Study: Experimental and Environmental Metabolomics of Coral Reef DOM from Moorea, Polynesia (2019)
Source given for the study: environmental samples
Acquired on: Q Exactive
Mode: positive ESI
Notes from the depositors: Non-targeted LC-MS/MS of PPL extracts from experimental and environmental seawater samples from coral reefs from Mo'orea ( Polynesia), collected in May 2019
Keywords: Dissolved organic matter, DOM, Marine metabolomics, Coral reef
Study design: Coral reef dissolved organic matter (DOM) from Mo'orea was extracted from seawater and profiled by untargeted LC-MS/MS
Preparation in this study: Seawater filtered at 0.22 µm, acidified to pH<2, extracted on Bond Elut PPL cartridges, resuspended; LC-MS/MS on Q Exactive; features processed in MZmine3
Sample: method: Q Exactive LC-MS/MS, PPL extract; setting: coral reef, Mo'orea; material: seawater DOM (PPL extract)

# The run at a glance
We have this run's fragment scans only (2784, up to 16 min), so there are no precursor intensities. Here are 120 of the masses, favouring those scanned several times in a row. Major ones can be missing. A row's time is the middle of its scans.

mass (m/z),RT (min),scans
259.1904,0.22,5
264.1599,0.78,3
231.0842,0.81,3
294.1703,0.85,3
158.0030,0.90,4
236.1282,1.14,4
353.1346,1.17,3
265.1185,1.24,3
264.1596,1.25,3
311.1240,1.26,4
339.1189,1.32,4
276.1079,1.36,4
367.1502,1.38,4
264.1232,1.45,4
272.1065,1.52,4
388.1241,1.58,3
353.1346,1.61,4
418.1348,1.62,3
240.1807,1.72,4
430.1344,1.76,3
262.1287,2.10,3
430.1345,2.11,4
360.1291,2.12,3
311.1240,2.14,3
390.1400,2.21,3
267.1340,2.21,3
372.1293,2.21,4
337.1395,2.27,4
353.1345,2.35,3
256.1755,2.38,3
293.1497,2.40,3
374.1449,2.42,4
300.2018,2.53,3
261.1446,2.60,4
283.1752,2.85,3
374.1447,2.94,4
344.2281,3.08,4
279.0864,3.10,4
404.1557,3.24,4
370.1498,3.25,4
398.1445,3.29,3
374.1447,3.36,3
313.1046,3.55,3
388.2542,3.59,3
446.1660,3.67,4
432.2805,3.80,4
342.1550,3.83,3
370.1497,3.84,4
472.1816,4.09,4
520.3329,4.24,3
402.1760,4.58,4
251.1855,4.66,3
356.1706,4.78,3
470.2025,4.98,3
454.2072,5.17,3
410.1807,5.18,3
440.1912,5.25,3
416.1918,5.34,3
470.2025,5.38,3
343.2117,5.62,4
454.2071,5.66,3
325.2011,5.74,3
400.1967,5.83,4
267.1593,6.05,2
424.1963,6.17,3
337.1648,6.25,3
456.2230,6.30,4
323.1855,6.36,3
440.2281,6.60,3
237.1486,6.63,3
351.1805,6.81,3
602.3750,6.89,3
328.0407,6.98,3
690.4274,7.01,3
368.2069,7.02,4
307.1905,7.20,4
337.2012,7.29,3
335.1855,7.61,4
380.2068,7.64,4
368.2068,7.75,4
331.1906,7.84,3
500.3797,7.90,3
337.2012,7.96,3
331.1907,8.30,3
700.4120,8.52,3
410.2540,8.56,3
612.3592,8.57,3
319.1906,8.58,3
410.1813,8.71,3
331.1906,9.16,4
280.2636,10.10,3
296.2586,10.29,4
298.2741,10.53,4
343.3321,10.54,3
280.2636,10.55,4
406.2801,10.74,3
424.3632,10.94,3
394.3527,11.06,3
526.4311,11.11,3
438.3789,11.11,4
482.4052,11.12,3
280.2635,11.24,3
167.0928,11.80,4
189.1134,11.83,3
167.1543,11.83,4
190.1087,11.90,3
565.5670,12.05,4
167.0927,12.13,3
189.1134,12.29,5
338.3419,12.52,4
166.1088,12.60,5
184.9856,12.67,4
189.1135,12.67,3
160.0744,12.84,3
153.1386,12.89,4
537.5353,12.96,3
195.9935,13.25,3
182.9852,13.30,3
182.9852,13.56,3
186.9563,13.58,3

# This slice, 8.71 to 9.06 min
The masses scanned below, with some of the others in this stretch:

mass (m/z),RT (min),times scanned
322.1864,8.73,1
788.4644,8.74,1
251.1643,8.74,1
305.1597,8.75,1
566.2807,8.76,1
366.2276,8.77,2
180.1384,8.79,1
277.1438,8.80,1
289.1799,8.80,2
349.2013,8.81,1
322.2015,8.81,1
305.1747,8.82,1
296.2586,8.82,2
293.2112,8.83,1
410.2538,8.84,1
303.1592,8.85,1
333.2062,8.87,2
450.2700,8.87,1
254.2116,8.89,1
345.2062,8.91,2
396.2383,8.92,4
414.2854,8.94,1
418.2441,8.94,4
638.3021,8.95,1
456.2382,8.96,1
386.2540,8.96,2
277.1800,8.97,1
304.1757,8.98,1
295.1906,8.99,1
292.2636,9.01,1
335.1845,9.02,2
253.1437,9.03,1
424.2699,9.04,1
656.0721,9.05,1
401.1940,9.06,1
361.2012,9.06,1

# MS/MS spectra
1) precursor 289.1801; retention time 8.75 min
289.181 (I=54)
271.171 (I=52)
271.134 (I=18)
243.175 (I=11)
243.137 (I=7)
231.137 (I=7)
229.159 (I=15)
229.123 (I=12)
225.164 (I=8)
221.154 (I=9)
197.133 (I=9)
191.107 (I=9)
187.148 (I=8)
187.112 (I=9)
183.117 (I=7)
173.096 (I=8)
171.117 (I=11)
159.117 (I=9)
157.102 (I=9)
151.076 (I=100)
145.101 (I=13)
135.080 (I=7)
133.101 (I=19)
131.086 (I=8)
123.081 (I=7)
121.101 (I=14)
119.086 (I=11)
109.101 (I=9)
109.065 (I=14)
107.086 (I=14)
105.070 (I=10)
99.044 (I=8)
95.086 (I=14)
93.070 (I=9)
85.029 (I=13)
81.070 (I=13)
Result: Composition C18H25O3+; not identified further.

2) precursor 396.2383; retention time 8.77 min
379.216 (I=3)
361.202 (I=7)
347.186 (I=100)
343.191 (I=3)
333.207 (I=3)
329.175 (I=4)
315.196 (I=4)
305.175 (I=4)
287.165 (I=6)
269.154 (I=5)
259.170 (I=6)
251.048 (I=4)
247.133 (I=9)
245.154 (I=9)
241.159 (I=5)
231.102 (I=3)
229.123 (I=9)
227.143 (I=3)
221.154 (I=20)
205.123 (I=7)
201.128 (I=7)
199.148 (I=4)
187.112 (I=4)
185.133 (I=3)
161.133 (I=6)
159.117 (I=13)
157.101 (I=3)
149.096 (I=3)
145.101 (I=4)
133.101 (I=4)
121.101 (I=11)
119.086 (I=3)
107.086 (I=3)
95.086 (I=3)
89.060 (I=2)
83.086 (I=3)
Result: Likely formula C21H30O6 ([M+NH4]+, ion C21H34NO6+).

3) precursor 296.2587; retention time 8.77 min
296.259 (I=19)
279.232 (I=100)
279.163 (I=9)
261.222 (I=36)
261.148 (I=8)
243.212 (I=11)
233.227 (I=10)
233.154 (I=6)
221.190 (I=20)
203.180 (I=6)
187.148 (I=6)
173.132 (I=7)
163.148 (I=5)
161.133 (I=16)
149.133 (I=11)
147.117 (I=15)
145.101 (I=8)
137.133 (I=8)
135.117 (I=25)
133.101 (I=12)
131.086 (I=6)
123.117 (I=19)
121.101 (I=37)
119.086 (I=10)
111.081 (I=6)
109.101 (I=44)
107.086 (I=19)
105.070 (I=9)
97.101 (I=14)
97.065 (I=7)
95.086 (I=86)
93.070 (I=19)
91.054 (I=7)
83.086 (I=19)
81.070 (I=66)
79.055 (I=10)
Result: Assigned ions: 279.232 C18H31O2+, 95.086 C7H11+, 81.070 C6H9+. Composition C18H34NO2+; not identified further.

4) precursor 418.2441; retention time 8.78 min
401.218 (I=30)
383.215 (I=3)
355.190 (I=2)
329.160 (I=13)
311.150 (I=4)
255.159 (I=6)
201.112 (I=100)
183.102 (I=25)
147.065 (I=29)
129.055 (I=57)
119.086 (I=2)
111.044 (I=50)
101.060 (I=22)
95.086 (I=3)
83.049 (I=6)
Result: Composition C20H36NO8+; not identified further.

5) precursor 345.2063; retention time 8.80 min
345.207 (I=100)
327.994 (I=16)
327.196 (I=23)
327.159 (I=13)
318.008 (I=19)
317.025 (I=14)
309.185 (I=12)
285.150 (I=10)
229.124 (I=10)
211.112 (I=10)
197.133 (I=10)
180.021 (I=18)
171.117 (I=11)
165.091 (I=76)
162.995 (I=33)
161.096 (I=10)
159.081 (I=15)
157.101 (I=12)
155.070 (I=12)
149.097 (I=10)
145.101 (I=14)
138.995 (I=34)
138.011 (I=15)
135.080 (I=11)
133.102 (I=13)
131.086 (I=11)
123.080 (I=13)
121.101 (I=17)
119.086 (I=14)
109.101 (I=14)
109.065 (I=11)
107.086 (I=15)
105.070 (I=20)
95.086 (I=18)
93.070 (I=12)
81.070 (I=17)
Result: Fragment formulas: 327.196 C21H27O3+, 165.091 C10H13O2+, 105.070 C8H9+, 95.086 C7H11+. Composition C21H29O4+; not identified further.

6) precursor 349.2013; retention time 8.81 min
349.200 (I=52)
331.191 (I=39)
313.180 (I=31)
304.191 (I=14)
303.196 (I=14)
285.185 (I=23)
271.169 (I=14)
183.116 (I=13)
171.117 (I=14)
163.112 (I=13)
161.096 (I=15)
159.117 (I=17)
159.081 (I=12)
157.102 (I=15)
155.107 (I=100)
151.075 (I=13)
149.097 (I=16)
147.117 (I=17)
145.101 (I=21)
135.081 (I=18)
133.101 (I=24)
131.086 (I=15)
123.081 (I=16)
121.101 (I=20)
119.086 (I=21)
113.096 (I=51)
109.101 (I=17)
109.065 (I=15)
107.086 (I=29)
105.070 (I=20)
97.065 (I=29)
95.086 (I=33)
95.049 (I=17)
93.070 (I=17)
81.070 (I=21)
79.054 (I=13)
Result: Composition C20H29O5+; not identified further.

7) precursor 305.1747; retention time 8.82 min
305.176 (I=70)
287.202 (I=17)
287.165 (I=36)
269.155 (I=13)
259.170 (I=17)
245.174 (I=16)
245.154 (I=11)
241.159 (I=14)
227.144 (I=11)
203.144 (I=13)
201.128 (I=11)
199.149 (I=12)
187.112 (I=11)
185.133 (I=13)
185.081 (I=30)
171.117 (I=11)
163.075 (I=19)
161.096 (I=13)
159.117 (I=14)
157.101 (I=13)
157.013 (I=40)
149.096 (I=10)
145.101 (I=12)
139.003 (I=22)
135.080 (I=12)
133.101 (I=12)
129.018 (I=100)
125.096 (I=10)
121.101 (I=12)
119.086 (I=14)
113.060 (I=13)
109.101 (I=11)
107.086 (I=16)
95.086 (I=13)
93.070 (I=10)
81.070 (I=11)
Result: Composition C18H25O4+; not identified further.

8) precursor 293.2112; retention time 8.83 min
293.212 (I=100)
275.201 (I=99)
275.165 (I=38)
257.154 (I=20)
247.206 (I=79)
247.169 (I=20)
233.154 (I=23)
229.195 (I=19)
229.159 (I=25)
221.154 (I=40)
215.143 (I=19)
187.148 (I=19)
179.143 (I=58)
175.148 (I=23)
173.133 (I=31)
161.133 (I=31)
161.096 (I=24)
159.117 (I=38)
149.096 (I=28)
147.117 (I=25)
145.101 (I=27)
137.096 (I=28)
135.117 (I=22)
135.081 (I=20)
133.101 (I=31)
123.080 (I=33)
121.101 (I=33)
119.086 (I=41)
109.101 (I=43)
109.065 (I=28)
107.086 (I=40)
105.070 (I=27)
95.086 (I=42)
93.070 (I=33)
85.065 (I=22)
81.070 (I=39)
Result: Assigned ions: 275.201 C18H27O2+, 247.206 C17H27O+, 179.143 C12H19O+, 109.101 C8H13+. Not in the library, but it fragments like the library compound (CC1=C(CCC(C)CC(=O)O)C2(C)CCCC(C)(C)C2C(=O)C1) offset by -28.0313 = -C2H4. That gives C18H28O3 ([M+H]+). The scaffold is a hypothesis.

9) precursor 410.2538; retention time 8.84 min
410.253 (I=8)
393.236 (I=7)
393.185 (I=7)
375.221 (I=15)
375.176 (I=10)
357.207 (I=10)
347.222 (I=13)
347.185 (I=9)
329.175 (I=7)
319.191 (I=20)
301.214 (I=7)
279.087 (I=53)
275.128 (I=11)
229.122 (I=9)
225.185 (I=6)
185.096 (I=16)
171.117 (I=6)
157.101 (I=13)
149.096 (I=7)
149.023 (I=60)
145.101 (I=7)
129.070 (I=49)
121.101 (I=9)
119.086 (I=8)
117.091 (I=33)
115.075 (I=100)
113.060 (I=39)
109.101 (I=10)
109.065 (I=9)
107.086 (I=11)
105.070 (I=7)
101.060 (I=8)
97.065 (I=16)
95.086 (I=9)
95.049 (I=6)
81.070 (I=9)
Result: Likely formula C22H32O6 ([M+NH4]+, ion C22H36NO6+). This scan alone may not settle the call.

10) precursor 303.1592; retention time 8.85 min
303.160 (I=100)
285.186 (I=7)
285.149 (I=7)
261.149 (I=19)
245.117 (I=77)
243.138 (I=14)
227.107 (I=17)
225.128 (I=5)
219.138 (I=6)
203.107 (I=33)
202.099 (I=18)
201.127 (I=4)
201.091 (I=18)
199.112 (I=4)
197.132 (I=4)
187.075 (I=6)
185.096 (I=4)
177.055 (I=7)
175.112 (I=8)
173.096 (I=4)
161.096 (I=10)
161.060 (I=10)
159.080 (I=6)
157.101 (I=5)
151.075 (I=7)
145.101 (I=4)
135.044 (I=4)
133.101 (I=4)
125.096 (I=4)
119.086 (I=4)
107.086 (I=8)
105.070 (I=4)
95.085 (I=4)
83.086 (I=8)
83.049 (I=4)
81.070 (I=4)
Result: Composition C18H23O4+; not identified further.

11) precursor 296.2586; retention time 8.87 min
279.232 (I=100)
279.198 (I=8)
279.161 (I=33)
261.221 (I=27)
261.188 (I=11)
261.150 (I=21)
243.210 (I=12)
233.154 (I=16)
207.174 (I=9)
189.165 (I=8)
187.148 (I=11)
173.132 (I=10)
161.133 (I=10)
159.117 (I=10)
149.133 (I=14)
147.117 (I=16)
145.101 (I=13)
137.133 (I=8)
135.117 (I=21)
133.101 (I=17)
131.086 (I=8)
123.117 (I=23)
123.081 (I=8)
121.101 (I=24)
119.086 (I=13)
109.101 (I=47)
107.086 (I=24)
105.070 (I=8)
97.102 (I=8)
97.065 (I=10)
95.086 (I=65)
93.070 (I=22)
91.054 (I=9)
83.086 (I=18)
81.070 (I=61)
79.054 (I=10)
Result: Composition C18H34NO2+; not identified further.

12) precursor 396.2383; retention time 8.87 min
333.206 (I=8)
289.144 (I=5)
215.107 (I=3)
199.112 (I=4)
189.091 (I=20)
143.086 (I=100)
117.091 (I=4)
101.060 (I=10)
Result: Fragments: 333.206 C20H29O4+, 189.091 C12H13O2+, 143.086 C11H11+, 101.060 C5H9O2+. Composition C21H34NO6+; not identified further.

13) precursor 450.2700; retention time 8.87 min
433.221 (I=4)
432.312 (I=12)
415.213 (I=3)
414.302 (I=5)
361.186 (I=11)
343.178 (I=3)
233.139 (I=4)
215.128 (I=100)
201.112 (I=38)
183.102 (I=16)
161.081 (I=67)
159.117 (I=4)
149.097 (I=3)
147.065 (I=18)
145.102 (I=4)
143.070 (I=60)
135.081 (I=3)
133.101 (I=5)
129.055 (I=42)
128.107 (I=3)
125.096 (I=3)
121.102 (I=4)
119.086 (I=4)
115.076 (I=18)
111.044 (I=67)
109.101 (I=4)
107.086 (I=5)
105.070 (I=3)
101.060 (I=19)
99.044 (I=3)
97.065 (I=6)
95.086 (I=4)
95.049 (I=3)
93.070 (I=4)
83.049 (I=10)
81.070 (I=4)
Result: Likely formula C21H36O9 ([M+NH4]+, ion C21H40NO9+).

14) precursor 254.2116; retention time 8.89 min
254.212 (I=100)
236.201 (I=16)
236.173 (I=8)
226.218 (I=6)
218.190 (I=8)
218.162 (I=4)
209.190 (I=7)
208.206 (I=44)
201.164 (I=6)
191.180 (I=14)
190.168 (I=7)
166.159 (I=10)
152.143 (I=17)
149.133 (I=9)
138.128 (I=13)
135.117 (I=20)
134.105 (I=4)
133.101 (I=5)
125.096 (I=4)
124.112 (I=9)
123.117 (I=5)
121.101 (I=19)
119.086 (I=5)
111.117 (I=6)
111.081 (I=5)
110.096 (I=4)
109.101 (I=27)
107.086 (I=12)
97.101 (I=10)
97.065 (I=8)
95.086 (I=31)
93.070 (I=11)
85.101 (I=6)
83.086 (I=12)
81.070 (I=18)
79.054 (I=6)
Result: Fragment formulas: 208.206 C14H26N+, 95.086 C7H11+. Composition C15H28NO2+; not identified further.

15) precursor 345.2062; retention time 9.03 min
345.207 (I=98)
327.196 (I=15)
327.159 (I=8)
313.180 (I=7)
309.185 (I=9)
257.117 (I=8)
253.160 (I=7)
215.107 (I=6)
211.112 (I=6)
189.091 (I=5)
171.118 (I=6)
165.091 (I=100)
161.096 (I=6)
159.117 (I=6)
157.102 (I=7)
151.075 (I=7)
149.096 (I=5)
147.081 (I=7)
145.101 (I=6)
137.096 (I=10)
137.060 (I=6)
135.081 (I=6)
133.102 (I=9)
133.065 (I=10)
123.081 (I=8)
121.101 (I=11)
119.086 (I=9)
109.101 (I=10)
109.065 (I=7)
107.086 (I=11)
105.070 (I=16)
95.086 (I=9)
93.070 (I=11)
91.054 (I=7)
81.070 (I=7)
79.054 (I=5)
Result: Composition C21H29O4+; not identified further.

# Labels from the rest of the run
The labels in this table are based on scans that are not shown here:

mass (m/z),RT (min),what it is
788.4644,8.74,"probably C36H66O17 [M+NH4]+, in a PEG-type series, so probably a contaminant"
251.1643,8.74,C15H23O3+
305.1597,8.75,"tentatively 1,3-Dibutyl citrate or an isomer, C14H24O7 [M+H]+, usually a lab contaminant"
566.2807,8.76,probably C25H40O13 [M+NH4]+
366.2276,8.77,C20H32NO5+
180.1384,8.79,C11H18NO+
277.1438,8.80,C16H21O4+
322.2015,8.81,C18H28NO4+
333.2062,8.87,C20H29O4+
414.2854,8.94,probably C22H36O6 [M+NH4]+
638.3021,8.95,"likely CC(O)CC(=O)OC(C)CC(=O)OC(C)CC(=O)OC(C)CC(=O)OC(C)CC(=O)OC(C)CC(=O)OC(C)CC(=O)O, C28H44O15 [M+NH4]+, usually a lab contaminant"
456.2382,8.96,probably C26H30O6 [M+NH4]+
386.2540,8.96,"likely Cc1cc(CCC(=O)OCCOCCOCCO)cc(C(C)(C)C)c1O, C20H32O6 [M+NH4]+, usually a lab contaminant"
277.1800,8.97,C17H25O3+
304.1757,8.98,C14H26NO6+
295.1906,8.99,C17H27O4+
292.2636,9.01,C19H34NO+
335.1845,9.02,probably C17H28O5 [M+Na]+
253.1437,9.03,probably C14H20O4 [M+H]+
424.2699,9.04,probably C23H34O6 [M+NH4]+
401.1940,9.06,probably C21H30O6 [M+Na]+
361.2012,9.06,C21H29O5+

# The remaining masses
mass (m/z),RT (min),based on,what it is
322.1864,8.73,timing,"probably [M+NH4]+ of the molecule that gives 305.1597 (tentatively 1,3-Dibutyl citrate or an isomer), usually a lab contaminant"
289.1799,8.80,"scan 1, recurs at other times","C18H25O3+ (perhaps background, or a peak's tail)"
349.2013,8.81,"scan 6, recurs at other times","C20H29O5+ (perhaps background, or a peak's tail)"
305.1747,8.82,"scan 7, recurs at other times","C18H25O4+ (perhaps background, or a peak's tail)"
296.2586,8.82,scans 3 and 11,C18H34NO2+
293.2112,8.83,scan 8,probably C18H28O3 [M+H]+
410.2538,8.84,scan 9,probably C22H32O6 [M+NH4]+
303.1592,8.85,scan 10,C18H23O4+
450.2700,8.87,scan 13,probably C21H36O9 [M+NH4]+
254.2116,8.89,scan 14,C15H28NO2+
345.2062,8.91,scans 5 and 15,C21H29O4+
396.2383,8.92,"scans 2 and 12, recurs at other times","probably C21H30O6 [M+NH4]+ (perhaps background, or a peak's tail)"
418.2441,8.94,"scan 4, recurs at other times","C20H36NO8+ (perhaps background, or a peak's tail)"
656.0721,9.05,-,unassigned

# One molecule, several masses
- At 8.75 min, 2 masses probably come from one molecule, tentatively 1,3-Dibutyl citrate or an isomer (C14H24O7), usually a lab contaminant: 305.1597 [M+H]+ and 322.1864 [M+NH4]+.